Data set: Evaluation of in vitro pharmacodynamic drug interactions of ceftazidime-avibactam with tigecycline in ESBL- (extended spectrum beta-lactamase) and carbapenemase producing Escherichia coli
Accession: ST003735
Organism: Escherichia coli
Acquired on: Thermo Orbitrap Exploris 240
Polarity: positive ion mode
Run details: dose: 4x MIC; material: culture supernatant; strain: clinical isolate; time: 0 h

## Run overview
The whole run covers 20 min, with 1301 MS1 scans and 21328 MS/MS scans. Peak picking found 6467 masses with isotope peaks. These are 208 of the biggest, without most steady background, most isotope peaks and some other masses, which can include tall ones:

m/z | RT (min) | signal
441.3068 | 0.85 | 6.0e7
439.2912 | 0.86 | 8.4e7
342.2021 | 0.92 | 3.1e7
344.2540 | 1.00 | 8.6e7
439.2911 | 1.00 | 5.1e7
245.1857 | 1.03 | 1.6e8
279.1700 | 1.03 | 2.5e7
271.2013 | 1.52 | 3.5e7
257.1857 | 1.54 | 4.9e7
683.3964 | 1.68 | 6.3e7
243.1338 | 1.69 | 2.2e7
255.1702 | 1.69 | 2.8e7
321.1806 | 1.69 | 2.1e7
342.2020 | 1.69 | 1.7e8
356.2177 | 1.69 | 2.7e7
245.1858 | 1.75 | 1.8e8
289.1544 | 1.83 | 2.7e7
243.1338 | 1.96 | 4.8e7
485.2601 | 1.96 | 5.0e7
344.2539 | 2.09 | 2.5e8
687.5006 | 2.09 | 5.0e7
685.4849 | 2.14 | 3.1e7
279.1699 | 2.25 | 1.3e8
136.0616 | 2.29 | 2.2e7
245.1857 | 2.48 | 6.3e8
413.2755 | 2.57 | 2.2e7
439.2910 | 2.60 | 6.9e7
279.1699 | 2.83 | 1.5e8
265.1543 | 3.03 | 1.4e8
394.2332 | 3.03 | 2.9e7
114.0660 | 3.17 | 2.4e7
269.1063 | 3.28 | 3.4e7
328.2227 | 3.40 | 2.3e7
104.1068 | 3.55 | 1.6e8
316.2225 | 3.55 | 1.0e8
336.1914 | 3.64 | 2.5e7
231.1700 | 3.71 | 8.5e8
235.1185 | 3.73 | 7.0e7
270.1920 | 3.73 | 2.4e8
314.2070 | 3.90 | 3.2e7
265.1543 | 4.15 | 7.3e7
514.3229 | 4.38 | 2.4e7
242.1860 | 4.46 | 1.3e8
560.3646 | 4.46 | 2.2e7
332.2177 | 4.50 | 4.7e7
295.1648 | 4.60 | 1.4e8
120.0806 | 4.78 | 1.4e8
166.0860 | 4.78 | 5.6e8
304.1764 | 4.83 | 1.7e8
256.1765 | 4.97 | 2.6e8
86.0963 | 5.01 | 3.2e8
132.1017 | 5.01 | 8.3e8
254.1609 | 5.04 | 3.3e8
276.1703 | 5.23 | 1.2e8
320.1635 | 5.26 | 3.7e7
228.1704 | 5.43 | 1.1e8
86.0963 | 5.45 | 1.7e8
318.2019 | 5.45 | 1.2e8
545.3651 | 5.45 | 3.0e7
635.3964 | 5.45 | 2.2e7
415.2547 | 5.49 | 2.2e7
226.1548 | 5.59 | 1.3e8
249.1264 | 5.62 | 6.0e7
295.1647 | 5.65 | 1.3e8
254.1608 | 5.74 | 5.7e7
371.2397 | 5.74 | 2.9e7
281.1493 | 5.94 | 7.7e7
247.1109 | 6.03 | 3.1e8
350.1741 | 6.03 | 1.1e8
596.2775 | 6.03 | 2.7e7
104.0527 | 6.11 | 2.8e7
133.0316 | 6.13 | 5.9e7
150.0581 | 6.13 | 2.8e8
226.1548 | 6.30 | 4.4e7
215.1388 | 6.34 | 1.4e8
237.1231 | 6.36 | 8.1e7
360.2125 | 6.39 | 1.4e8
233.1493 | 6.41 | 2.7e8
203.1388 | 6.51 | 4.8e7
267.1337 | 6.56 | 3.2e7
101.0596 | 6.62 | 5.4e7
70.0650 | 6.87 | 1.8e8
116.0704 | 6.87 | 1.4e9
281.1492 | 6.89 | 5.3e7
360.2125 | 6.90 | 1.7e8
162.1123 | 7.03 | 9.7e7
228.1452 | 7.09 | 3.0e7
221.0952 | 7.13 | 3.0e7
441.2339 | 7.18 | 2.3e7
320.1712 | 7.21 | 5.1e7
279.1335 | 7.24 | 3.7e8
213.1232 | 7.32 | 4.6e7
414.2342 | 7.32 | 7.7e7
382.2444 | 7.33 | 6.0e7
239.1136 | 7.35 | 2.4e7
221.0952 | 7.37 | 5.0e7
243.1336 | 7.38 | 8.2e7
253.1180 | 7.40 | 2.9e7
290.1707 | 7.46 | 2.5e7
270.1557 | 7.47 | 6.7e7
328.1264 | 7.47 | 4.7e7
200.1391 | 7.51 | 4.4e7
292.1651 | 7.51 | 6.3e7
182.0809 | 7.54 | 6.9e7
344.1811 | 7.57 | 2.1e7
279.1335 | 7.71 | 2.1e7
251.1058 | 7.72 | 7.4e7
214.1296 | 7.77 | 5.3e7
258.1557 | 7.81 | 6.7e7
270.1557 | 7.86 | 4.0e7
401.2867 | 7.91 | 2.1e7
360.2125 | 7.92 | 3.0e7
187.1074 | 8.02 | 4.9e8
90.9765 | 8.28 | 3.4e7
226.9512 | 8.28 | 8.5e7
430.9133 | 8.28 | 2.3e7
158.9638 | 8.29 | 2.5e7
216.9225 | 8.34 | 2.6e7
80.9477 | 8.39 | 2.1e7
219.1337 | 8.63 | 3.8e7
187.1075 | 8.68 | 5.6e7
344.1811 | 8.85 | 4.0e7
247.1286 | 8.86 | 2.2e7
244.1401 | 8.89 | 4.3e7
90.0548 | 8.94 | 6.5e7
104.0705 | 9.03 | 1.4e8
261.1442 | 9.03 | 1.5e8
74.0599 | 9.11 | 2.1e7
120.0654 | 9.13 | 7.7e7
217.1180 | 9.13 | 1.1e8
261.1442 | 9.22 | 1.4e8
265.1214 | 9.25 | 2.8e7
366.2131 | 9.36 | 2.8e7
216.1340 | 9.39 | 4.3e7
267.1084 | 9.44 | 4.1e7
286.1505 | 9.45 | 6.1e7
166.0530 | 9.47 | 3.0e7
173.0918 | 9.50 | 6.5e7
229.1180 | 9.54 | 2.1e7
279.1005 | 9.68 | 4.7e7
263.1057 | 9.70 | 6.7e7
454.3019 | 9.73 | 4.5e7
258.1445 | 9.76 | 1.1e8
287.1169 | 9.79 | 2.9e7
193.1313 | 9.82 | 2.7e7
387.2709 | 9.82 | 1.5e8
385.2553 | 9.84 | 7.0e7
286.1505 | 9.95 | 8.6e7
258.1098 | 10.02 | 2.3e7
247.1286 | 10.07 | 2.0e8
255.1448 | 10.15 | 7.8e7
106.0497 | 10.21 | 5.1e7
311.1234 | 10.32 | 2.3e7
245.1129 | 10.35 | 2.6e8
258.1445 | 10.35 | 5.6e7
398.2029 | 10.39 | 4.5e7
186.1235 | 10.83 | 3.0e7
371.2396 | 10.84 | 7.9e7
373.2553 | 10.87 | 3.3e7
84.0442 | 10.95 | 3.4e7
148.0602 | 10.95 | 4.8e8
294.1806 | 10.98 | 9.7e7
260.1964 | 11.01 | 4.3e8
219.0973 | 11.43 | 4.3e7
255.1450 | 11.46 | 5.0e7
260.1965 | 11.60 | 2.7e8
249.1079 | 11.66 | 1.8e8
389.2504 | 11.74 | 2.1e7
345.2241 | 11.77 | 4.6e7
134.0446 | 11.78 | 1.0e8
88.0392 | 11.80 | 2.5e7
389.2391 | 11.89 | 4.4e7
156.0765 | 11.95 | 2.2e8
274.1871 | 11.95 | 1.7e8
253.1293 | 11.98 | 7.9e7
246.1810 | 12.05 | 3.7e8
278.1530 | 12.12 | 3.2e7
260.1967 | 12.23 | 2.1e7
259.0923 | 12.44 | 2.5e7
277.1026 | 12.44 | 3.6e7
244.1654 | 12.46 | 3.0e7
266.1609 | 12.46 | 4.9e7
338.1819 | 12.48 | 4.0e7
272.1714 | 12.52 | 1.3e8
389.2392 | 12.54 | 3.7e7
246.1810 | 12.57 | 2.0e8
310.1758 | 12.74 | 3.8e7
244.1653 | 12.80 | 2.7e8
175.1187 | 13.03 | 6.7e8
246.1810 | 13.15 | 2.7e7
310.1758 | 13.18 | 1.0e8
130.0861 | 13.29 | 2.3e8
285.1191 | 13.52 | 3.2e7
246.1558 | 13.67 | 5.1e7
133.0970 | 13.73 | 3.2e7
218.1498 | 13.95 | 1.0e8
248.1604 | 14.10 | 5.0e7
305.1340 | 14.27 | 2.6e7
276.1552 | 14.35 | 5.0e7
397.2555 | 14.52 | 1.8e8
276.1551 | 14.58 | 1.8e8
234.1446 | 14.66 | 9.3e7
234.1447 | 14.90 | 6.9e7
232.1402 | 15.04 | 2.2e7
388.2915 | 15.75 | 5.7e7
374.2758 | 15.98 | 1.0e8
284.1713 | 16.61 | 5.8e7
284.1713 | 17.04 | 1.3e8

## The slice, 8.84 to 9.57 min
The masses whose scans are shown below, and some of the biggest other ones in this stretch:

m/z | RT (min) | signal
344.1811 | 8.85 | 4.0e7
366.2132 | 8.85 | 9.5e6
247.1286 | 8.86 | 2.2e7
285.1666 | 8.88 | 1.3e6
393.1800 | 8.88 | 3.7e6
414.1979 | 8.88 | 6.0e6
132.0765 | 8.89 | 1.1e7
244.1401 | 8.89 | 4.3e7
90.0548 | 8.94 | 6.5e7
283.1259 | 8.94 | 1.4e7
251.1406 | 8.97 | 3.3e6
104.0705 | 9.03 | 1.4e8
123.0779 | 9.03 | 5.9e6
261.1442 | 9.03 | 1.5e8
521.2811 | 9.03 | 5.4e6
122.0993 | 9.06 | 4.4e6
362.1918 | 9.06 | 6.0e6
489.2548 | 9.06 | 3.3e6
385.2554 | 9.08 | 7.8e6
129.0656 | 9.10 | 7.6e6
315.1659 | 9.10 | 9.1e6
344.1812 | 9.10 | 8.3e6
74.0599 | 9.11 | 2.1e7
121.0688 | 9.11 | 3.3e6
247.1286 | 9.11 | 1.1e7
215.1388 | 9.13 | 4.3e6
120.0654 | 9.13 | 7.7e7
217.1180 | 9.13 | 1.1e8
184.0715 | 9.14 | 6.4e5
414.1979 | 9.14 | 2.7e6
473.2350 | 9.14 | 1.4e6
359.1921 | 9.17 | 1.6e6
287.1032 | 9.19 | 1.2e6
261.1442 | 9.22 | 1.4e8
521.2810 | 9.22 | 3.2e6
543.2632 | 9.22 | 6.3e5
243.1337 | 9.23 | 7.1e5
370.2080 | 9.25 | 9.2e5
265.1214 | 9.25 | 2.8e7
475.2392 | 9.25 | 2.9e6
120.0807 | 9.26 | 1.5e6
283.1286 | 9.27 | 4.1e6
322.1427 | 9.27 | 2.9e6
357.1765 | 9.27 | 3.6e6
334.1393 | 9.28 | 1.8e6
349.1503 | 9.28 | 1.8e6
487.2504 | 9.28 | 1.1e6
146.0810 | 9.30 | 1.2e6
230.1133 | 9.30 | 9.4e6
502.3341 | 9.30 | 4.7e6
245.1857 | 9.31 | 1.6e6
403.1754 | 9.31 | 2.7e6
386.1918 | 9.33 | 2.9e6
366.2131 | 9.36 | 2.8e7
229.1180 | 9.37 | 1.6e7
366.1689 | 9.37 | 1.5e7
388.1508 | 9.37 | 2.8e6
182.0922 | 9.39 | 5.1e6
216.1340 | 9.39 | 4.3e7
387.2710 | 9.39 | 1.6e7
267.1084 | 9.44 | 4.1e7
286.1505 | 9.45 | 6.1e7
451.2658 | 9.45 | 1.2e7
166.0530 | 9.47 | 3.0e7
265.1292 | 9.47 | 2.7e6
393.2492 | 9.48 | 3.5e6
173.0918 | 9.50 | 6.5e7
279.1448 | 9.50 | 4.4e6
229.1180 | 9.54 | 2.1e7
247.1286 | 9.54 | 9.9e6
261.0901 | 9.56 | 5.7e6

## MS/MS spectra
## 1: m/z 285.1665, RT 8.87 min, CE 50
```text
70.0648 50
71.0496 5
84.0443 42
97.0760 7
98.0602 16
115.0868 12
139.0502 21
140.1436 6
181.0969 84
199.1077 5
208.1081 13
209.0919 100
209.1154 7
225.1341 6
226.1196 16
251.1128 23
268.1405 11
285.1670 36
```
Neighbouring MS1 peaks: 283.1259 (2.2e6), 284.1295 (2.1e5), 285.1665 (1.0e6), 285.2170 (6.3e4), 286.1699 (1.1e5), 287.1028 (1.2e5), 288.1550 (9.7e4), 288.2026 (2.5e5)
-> Likely formula C11H20N6O3 ([M+H]+, ion C11H21N6O3+). Confidence 0.86. Class: Carboxylic acids and derivatives.
Chance of each structure for C11H20N6O3 [M+H]+:
- N=C(N)NCCCC1NC(=O)C(CCC(N)=O)NC1=O (in silico): 14%
- not listed: 86%
Peak assignments:
- m/z 285.1670 C11H21N6O3+ (precursor)
- m/z 268.1405 C11H18N5O3+
- m/z 225.1341 C10H17N4O2+
- m/z 208.1081 C10H14N3O2+
- m/z 199.1077 C9H15N2O3+
- m/z 181.0969 C9H13N2O2+
- m/z 139.0502 C6H7N2O2+
- m/z 115.0868 C5H11N2O+
- m/z 98.0602 C5H8NO+
- m/z 97.0760 C5H9N2+
- m/z 84.0443 C4H6NO+
- m/z 71.0496 C4H7O+
- m/z 70.0648 C4H8N+

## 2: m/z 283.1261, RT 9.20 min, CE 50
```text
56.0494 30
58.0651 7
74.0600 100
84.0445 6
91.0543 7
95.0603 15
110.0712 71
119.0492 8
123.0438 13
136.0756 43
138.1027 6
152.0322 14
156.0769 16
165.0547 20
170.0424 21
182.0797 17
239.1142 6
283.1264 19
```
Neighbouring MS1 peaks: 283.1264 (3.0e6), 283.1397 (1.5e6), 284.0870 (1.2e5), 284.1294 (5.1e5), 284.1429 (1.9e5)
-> Likely formula C11H20N2O5 ([M+Na]+, ion C11H20N2NaO5+). Confidence 0.92. Class: Carboxylic acids and derivatives. This scan alone may not settle the call.
Peak assignments:
- m/z 283.1264 C11H20N2NaO5+ (precursor)
- m/z 170.0424 C5H9NNaO4+
- m/z 165.0547 C9H9O3+
- m/z 152.0322 C5H7NNaO3+
- m/z 136.0756 C8H10NO+
- m/z 123.0438 C7H7O2+
- m/z 119.0492 C8H7O+
- m/z 95.0603 C5H7N2+
- m/z 91.0543 C7H7+
- m/z 84.0445 C4H6NO+
- m/z 74.0600 C3H8NO+
- m/z 58.0651 C3H8N+
- m/z 56.0494 C3H6N+

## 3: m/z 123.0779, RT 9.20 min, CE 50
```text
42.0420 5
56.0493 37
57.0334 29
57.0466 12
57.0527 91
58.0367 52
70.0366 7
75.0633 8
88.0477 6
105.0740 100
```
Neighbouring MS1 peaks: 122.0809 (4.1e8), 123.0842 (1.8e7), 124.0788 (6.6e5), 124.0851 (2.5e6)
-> Low-mass fragments fit 57.0334 C3H5O+, 56.0493 C3H6N+. The spectrum may be mixed.

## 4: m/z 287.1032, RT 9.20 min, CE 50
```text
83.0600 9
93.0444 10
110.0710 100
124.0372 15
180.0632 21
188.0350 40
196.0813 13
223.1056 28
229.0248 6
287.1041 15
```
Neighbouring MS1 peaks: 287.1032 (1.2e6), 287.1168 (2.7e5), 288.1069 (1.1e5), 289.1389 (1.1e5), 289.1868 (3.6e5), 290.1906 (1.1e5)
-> Likely formula C10H20N2O4S ([M+Na]+, ion C10H20N2NaO4S+). Confidence 0.79. Class: Carboxylic acids and derivatives. This scan alone may not settle the call.
Chance of each structure for C10H20N2O4S [M+Na]+:
- CC(C)C(N)C(=O)NC(CC[S+](C)[O-])C(=O)O: 22%
- CC(C)C(NC(=O)C(N)CCS(C)=O)C(=O)O (in silico): 5%
- not listed: 73%
Peak assignments:
- m/z 287.1041 C10H20N2NaO4S+ (precursor)
- m/z 229.0248 C6H10N2NaO4S+
- m/z 223.1056 C9H16N2NaO3+
- m/z 188.0350 C5H11NNaO3S+
- m/z 180.0632 C7H11NNaO3+
- m/z 124.0372 C4H7NNaO2+
- m/z 93.0444 C5H5N2+
- m/z 83.0600 C4H7N2+

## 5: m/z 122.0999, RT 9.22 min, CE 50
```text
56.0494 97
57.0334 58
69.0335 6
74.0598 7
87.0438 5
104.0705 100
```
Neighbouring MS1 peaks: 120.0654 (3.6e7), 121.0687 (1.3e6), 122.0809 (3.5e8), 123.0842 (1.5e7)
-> Unknown. The spectrum may be mixed.

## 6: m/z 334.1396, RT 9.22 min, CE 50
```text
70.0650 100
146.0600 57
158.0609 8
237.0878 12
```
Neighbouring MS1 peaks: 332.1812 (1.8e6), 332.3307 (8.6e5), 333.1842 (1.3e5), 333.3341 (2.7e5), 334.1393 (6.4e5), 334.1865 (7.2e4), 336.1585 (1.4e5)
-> Likely formula C16H19N3O5 ([M+H]+, ion C16H20N3O5+). Confidence 0.87.
Chance of each structure for C16H19N3O5 [M+H]+:
- O=C(O)C(CC1(O)C(=O)Nc2ccccc21)NC(=O)C1CCCN1 (in silico): 16%
- not listed: 84%
Peak assignments:
- m/z 146.0600 C9H8NO+
- m/z 70.0650 C4H8N+

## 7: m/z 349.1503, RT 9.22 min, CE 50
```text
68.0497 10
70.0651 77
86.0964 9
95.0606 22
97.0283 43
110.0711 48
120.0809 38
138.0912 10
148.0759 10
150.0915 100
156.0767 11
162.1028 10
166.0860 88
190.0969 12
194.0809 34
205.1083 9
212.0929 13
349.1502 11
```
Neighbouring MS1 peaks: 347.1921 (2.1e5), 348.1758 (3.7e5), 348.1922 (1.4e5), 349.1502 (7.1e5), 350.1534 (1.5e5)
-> Ion formula probably C16H21N4O5+. Confidence 0.86. Class: Carboxylic acids and derivatives.
Peak assignments:
- m/z 349.1502 C16H21N4O5+ (precursor)
- m/z 205.1083 C10H13N4O+
- m/z 194.0809 C10H12NO3+
- m/z 190.0969 C10H12N3O+
- m/z 166.0860 C9H12NO2+
- m/z 162.1028 C9H12N3+
- m/z 156.0767 C6H10N3O2+
- m/z 150.0915 C9H12NO+
- m/z 148.0759 C9H10NO+
- m/z 138.0912 C8H12NO+
- m/z 120.0809 C8H10N+
- m/z 110.0711 C5H8N3+
- m/z 97.0283 C5H5O2+
- m/z 95.0606 C5H7N2+
- m/z 86.0964 C5H12N+
- m/z 70.0651 C4H8N+
- m/z 68.0497 C4H6N+

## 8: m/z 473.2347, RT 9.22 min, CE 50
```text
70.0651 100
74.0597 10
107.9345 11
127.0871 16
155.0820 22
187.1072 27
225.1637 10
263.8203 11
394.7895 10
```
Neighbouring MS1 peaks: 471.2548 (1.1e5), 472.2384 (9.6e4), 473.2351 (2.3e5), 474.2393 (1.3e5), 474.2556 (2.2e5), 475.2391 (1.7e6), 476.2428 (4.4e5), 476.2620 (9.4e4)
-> Low-mass fragments fit 74.0597 C3H8NO+, 70.0651 C4H8N+.

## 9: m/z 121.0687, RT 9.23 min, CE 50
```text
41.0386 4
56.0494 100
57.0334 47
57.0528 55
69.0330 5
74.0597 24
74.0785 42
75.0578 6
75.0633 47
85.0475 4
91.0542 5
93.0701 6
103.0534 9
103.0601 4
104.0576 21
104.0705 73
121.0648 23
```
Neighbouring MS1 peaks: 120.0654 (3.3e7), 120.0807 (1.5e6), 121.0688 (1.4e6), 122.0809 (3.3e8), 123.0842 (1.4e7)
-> The ion is C4H10NO3+. The selected precursor is its M+1 isotope peak.

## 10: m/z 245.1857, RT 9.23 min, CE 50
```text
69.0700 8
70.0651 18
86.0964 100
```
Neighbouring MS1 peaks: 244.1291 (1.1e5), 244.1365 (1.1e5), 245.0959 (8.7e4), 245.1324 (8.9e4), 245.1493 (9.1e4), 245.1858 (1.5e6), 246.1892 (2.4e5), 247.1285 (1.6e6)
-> [M+H]+ of C12H24N2O3; a weak lead is H-Leu-Ile-OH, CCC(C)C(NC(=O)C(N)CC(C)C)C(=O)O or something close to it. Confidence 0.58. Class: Carboxylic acids and derivatives.
Peak assignments:
- m/z 86.0964 C5H12N+
- m/z 70.0651 C4H8N+
- m/z 69.0700 C5H9+

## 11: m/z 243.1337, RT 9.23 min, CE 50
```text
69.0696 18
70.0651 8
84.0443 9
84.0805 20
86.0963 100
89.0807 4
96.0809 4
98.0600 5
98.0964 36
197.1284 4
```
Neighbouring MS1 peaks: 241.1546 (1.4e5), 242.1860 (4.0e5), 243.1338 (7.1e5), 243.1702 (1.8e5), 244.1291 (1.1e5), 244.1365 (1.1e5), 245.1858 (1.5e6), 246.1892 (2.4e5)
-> The ion is C11H19N2O4+. This scan alone may not settle the call. Confidence 0.97.
Peak assignments:
- m/z 197.1284 C10H17N2O2+
- m/z 98.0964 C6H12N+
- m/z 98.0600 C5H8NO+
- m/z 96.0809 C6H10N+
- m/z 86.0963 C5H12N+
- m/z 84.0805 C5H10N+
- m/z 84.0443 C4H6NO+
- m/z 70.0651 C4H8N+
- m/z 69.0696 C5H9+

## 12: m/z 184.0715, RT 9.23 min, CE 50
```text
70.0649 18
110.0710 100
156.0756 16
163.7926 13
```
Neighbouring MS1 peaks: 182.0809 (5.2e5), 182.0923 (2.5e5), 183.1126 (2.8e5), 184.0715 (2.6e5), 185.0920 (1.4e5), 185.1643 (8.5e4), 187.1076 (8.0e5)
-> Likely formula C7H9N3O3 ([M+H]+, ion C7H10N3O3+). Confidence 0.91.
Chance of each structure for C7H9N3O3 [M+H]+:
- 2-formamido-3-(1H-imidazol-5-yl)propanoic acid, O=CNC(Cc1cnc[nH]1)C(=O)O: 40%
- O=CNC(Cc1ncc[nH]1)C(=O)O (in silico): 3%
- not listed: 57%
Peak assignments:
- m/z 110.0710 C5H8N3+
- m/z 70.0649 C4H8N+

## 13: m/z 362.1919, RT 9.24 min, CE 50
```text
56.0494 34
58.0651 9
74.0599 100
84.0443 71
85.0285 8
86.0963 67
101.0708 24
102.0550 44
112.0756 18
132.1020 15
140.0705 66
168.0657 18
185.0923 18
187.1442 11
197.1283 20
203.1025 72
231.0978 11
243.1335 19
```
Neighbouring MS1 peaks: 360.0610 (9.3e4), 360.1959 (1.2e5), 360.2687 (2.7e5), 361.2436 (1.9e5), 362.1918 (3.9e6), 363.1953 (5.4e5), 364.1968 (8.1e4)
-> [M+H]+ of C15H27N3O7; a weak lead is Thr-Glu-Ile, CCC(C)C(NC(=O)C(CCC(=O)O)NC(=O)C(N)C(C)O)C(=O)O or something close to it. Confidence 0.51.
Chance of each structure for C15H27N3O7 [M+H]+:
- Thr-Glu-Ile, CCC(C)C(NC(=O)C(CCC(=O)O)NC(=O)C(N)C(C)O)C(=O)O: 17%
- Thr-Ile-Glu, CCC(C)C(NC(=O)C(N)C(C)O)C(=O)NC(CCC(=O)O)C(=O)O: 3%
- not listed: 80%
Peak assignments:
- m/z 243.1335 C11H19N2O4+
- m/z 231.0978 C9H15N2O5+
- m/z 203.1025 C8H15N2O4+
- m/z 197.1283 C10H17N2O2+
- m/z 187.1442 C9H19N2O2+
- m/z 185.0923 C8H13N2O3+
- m/z 168.0657 C8H10NO3+
- m/z 140.0705 C7H10NO2+
- m/z 132.1020 C6H14NO2+
- m/z 112.0756 C6H10NO+
- m/z 102.0550 C4H8NO2+
- m/z 101.0708 C4H9N2O+
- m/z 86.0963 C5H12N+
- m/z 85.0285 C4H5O2+
- m/z 84.0443 C4H6NO+
- m/z 74.0599 C3H8NO+
- m/z 58.0651 C3H8N+
- m/z 56.0494 C3H6N+

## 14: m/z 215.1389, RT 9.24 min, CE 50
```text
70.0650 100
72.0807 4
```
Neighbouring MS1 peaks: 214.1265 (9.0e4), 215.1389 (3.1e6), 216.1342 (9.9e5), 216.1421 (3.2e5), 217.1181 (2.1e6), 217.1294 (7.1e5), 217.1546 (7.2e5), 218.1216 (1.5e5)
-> Likely H-Pro-Val-OH, CC(C)C(NC(=O)C1CCCN1)C(=O)O or a close isomer (C10H18N2O3, [M+H]+). Confidence 0.78. Class: Carboxylic acids and derivatives.
Peak assignments:
- m/z 72.0807 C4H10N+
- m/z 70.0650 C4H8N+

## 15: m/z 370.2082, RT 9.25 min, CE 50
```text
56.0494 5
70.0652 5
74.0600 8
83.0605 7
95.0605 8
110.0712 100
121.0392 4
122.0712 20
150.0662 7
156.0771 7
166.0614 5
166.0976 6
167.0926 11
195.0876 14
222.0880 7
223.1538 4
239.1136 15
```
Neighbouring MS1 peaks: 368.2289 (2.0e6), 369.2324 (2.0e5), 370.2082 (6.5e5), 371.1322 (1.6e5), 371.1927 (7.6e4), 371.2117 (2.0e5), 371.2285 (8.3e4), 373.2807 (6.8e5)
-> [M+H]+ of C16H27N5O5; a weak lead is CCC(C)C(NC(=O)C(Cc1cnc[nH]1)NC(=O)C(N)C(C)O)C(=O)O or something close to it. Confidence 0.51. Class: Polypeptides.
Peak assignments:
- m/z 239.1136 C10H15N4O3+
- m/z 223.1538 C10H23O5+
- m/z 222.0880 C10H12N3O3+
- m/z 195.0876 C8H11N4O2+
- m/z 167.0926 C7H11N4O+
- m/z 166.0976 C8H12N3O+
- m/z 166.0614 C7H8N3O2+
- m/z 156.0771 C6H10N3O2+
- m/z 150.0662 C7H8N3O+
- m/z 122.0712 C6H8N3+
- m/z 121.0392 C6H5N2O+
- m/z 110.0712 C5H8N3+
- m/z 95.0605 C5H7N2+
- m/z 83.0605 C4H7N2+
- m/z 74.0600 C3H8NO+
- m/z 70.0652 C4H8N+
- m/z 56.0494 C3H6N+

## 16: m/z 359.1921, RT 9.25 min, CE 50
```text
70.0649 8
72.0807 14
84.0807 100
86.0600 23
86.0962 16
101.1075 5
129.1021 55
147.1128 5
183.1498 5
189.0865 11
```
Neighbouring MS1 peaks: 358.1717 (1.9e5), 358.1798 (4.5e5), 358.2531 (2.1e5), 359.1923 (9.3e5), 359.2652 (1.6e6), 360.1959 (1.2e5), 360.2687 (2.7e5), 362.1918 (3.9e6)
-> Likely formula C15H26N4O6 ([M+H]+, ion C15H27N4O6+). Confidence 0.71. The spectrum may be mixed.
Peak assignments:
- m/z 189.0865 C7H13N2O4+
- m/z 183.1498 C10H19N2O+
- m/z 147.1128 C6H15N2O2+
- m/z 129.1021 C6H13N2O+
- m/z 101.1075 C5H13N2+
- m/z 86.0962 C5H12N+
- m/z 86.0600 C4H8NO+
- m/z 84.0807 C5H10N+
- m/z 72.0807 C4H10N+
- m/z 70.0649 C4H8N+

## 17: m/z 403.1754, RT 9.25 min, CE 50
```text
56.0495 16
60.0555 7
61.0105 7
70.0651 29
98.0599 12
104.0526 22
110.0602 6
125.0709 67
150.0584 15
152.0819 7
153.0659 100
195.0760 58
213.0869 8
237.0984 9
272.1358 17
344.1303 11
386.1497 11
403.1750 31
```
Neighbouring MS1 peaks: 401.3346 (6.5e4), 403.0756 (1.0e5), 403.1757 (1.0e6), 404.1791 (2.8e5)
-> Ranked ion formulas (unconfirmed): C15H27N6O5S+ 0.50; C23H23N4O3+ 0.38. If right, neutral C15H26N6O5S, [M+H]+. Under C15H27N6O5S+: peaks explained: 386.1497 C15H24N5O5S+, 272.1358 C10H18N5O4+, 237.0984 C10H13N4O3+, 213.0869 C9H13N2O4+, 195.0760 C9H11N2O3+, 153.0659 C7H9N2O2+, 152.0819 C7H10N3O+, 150.0584 C5H12NO2S+, 125.0709 C6H9N2O+, 110.0602 C6H8NO+, 104.0526 C4H10NS+, 98.0599 C5H8NO+, 70.0651 C4H8N+, 61.0105 C2H5S+, 56.0495 C3H6N+. Mass differences fit NH3 to 386.1497.

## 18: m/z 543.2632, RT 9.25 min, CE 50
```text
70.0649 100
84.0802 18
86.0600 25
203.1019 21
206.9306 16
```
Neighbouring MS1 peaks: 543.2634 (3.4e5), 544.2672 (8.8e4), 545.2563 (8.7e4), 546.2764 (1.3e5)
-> Likely Leu-Glu, CC(C)CC(N)C(=O)NC(CCC(=O)O)C(=O)O or a close isomer (C11H20N2O5, [2M+Na]+). Confidence 0.80. Class: Carboxylic acids and derivatives. Another ion of the same compound would help confirm this.
Peak assignments:
- m/z 203.1019 C8H15N2O4+
- m/z 86.0600 C4H8NO+
- m/z 84.0802 C5H10N+
- m/z 70.0649 C4H8N+

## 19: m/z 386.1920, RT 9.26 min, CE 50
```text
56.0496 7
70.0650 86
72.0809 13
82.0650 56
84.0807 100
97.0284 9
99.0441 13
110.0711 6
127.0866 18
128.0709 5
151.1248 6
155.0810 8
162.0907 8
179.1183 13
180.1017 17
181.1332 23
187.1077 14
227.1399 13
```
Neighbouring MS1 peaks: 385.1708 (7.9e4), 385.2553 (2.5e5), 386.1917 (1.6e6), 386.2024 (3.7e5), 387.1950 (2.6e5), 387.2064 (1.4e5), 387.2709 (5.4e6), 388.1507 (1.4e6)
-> Ion formula probably C17H28N3O7+. This spectrum alone may not be enough to confirm it. Confidence 0.68.
Peak assignments:
- m/z 187.1077 C8H15N2O3+
- m/z 181.1332 C10H17N2O+
- m/z 180.1017 C10H14NO2+
- m/z 179.1183 C10H15N2O+
- m/z 162.0907 C10H12NO+
- m/z 155.0810 C7H11N2O2+
- m/z 128.0709 C6H10NO2+
- m/z 127.0866 C6H11N2O+
- m/z 110.0711 C5H8N3+
- m/z 99.0441 C5H7O2+
- m/z 97.0284 C5H5O2+
- m/z 84.0807 C5H10N+
- m/z 82.0650 C5H8N+
- m/z 72.0809 C4H10N+
- m/z 70.0650 C4H8N+
- m/z 56.0496 C3H6N+

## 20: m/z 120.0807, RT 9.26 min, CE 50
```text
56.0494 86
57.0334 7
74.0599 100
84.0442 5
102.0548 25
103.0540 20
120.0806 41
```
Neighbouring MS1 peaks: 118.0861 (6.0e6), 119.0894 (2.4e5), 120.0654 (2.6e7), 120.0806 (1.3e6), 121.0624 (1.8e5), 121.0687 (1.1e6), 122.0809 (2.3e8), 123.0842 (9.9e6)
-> The ion is C8H10N+. The spectrum may be mixed.

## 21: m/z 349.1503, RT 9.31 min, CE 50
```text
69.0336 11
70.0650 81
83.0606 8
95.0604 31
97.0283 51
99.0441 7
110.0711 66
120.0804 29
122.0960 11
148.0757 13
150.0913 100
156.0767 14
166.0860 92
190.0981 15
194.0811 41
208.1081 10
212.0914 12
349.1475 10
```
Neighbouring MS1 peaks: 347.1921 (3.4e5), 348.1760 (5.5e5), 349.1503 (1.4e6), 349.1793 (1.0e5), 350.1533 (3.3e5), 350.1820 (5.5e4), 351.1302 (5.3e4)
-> Ion formula probably C16H21N4O5+. Confidence 0.86. Class: Carboxylic acids and derivatives.
Peak assignments:
- m/z 349.1475 C16H21N4O5+ (precursor)
- m/z 212.0914 C10H14NO4+
- m/z 208.1081 C10H14N3O2+
- m/z 194.0811 C10H12NO3+
- m/z 190.0981 C10H12N3O+
- m/z 166.0860 C9H12NO2+
- m/z 156.0767 C6H10N3O2+
- m/z 150.0913 C9H12NO+
- m/z 148.0757 C9H10NO+
- m/z 122.0960 C8H12N+
- m/z 120.0804 C8H10N+
- m/z 110.0711 C5H8N3+
- m/z 99.0441 C5H7O2+
- m/z 97.0283 C5H5O2+
- m/z 95.0604 C5H7N2+
- m/z 83.0606 C4H7N2+
- m/z 70.0650 C4H8N+
- m/z 69.0336 C4H5O+

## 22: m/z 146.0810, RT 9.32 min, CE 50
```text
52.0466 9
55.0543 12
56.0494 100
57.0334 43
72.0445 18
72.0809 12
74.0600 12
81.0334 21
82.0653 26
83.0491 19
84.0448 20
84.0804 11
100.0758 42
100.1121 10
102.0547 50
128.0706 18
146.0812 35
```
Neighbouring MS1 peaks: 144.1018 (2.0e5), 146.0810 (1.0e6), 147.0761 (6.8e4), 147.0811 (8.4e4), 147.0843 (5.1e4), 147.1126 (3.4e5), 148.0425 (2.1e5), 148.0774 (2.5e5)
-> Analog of threonine (CC(O)C(N)C(=O)O); mass difference +26.0157, +C2H2. Likely C6H11NO3, observed as [M+H]+. The link is tentative.
Peak assignments:
- m/z 146.0812 C6H12NO3+ (precursor)
- m/z 128.0706 C6H10NO2+
- m/z 102.0547 C4H8NO2+
- m/z 100.0758 C5H10NO+
- m/z 84.0804 C5H10N+
- m/z 84.0448 C4H6NO+
- m/z 83.0491 C5H7O+
- m/z 82.0653 C5H8N+
- m/z 74.0600 C3H8NO+
- m/z 72.0445 C3H6NO+
- m/z 57.0334 C3H5O+
- m/z 56.0494 C3H6N+

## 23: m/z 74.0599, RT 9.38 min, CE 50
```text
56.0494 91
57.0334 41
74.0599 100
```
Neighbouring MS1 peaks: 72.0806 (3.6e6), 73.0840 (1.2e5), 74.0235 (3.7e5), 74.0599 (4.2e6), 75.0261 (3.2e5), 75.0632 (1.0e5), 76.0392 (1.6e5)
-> Likely formula C3H7NO ([M+H]+, ion C3H8NO+). Confidence 0.92.
Chance of each structure for C3H7NO [M+H]+:
- Aminoacetone, CC(=O)CN: 23%
- not listed: 77%
Peak assignments:
- m/z 74.0599 C3H8NO+ (precursor)
- m/z 57.0334 C3H5O+
- m/z 56.0494 C3H6N+

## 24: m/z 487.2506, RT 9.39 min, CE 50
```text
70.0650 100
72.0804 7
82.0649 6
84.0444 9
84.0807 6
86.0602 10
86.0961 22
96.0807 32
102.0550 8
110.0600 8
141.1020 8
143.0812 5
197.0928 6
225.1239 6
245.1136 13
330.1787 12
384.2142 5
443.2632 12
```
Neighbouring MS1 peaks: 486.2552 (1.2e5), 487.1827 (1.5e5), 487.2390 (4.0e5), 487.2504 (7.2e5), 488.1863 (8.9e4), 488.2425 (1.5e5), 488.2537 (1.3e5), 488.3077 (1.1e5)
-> Likely formula C10H17N3O4 ([2M+H]+, ion C20H35N6O8+). Another ion of the same compound would help confirm this. Confidence 0.89.
Peak assignments:
- m/z 330.1787 C15H26N2O6+•
- m/z 225.1239 C11H17N2O3+
- m/z 197.0928 C9H13N2O3+
- m/z 143.0812 C6H11N2O2+
- m/z 141.1020 C7H13N2O+
- m/z 110.0600 C6H8NO+
- m/z 102.0550 C4H8NO2+
- m/z 96.0807 C6H10N+
- m/z 86.0961 C5H12N+
- m/z 86.0602 C4H8NO+
- m/z 84.0807 C5H10N+
- m/z 84.0444 C4H6NO+
- m/z 82.0649 C5H8N+
- m/z 72.0804 C4H10N+
- m/z 70.0650 C4H8N+

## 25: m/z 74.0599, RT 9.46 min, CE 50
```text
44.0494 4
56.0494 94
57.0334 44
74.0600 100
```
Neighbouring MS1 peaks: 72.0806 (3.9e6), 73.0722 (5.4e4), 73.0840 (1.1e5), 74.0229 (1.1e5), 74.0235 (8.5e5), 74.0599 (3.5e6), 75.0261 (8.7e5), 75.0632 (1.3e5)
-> Likely formula C3H7NO ([M+H]+, ion C3H8NO+). Confidence 0.91.
Chance of each structure for C3H7NO [M+H]+:
- Aminoacetone, CC(=O)CN: 16%
- Propanamide, CCC(N)=O: 4%
- not listed: 80%
Peak assignments:
- m/z 74.0600 C3H8NO+ (precursor)
- m/z 57.0334 C3H5O+
- m/z 56.0494 C3H6N+
- m/z 44.0494 C2H6N+

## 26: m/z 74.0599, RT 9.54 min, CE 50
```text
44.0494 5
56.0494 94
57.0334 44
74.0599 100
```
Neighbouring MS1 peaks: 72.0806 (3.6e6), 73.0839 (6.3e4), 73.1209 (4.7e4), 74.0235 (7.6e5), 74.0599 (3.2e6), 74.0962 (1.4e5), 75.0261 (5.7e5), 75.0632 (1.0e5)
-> Likely formula C3H7NO ([M+H]+, ion C3H8NO+). Confidence 0.91.
Chance of each structure for C3H7NO [M+H]+:
- Aminoacetone, CC(=O)CN: 16%
- Propanamide, CCC(N)=O: 4%
- not listed: 80%
Peak assignments:
- m/z 74.0599 C3H8NO+ (precursor)
- m/z 57.0334 C3H5O+
- m/z 56.0494 C3H6N+
- m/z 44.0494 C2H6N+

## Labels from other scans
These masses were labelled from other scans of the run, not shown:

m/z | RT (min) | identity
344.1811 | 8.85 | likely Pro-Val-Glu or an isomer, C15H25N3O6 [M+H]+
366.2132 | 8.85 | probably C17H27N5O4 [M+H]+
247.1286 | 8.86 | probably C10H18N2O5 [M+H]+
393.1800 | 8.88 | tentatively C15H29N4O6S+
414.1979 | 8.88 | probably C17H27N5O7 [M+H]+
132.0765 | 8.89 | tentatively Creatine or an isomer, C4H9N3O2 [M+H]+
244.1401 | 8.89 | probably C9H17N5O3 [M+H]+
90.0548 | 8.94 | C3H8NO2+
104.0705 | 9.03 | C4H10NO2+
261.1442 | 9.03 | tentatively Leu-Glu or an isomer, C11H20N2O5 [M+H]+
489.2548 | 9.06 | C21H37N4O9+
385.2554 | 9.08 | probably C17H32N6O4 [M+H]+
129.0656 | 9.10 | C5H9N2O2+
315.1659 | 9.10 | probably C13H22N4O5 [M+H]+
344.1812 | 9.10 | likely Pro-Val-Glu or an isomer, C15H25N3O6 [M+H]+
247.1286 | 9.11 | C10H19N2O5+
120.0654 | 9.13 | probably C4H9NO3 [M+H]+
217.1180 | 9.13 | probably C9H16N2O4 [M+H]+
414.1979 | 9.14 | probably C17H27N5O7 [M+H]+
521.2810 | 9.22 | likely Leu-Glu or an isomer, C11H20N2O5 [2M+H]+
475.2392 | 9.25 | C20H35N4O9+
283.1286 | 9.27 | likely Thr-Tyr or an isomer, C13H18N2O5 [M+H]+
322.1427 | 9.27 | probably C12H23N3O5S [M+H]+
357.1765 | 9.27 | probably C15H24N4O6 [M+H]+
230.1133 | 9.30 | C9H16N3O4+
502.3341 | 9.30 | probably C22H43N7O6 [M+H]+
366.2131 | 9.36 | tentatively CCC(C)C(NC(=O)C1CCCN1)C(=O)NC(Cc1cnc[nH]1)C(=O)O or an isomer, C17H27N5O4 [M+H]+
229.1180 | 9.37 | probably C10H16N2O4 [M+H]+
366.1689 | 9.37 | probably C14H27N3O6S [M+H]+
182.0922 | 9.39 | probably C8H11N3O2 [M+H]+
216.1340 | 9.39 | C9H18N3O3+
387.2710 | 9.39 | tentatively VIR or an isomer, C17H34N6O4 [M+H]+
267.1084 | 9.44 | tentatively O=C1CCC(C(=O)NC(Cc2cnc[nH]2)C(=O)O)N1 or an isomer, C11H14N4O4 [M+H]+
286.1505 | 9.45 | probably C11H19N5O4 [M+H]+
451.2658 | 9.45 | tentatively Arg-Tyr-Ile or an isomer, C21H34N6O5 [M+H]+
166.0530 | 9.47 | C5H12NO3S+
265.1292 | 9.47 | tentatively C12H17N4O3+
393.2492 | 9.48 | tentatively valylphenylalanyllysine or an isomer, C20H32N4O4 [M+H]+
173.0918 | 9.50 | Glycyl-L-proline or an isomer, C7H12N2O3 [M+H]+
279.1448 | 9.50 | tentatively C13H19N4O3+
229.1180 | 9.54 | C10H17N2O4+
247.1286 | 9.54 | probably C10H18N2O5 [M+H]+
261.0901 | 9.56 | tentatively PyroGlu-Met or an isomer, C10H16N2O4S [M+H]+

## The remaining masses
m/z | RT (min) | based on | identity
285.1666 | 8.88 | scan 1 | probably C11H20N6O3 [M+H]+
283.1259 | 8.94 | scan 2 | probably C11H20N2O5 [M+Na]+
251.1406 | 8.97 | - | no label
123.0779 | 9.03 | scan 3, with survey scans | probably an isotope peak of 122.0809
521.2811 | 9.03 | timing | probably [2M+H]+ of the molecule that gives 261.1442 (tentatively Leu-Glu or an isomer)
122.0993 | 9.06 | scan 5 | no label
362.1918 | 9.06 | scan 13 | tentatively Thr-Glu-Ile or an isomer, C15H27N3O7 [M+H]+
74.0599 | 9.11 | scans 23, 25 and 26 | probably C3H7NO [M+H]+
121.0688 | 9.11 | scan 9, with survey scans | probably an isotope peak of 120.0654
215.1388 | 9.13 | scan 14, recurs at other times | likely H-Pro-Val-OH or an isomer, C10H18N2O3 [M+H]+ (perhaps background, or a peak's tail)
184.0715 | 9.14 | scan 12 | probably C7H9N3O3 [M+H]+
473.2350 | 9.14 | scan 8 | no label
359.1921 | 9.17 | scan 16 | probably C15H26N4O6 [M+H]+ (the spectrum may be mixed)
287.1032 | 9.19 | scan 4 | probably C10H20N2O4S [M+Na]+
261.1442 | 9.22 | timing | probably [M+H]+ of the molecule that gives 521.2810 (likely Leu-Glu or an isomer)
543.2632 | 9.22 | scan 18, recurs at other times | likely Leu-Glu or an isomer, C11H20N2O5 [2M+Na]+ (perhaps background, or a peak's tail)
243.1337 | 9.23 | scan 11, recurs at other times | probably C11H19N2O4+ (perhaps background, or a peak's tail)
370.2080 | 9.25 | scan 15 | tentatively CCC(C)C(NC(=O)C(Cc1cnc[nH]1)NC(=O)C(N)C(C)O)C(=O)O or an isomer, C16H27N5O5 [M+H]+
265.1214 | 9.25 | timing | probably [M+H]+ of the molecule that gives 287.1032 (C10H20N2O4S)
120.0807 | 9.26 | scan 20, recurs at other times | probably C8H10N+ (the spectrum may be mixed) (perhaps background, or a peak's tail)
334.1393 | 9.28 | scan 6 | probably C16H19N3O5 [M+H]+
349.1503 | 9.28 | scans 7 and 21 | tentatively C16H21N4O5+
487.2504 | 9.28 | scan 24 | probably C10H17N3O4 [2M+H]+
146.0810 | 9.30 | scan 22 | probably C6H11NO3 [M+H]+
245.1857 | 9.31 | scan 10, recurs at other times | tentatively H-Leu-Ile-OH or an isomer, C12H24N2O3 [M+H]+ (perhaps background, or a peak's tail)
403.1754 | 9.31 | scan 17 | no label
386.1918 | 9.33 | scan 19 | tentatively C17H28N3O7+
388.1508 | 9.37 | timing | probably [M+Na]+ of the molecule that gives 366.1689 (C14H27N3O6S)

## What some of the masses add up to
- At 9.03 min, 2 masses probably come from one molecule, tentatively Leu-Glu or an isomer (C11H20N2O5): 261.1442 [M+H]+ and 521.2811 [2M+H]+.
- At 9.19 min, 2 masses probably come from one molecule, C10H20N2O4S: 287.1032 [M+Na]+ and 265.1214 [M+H]+.
- At 9.22 min, 2 masses probably come from one molecule, likely Leu-Glu or an isomer (C11H20N2O5): 521.2810 [2M+H]+ and 261.1442 [M+H]+.
- At 9.37 min, 2 masses probably come from one molecule, C14H27N3O6S: 366.1689 [M+H]+ and 388.1508 [M+Na]+.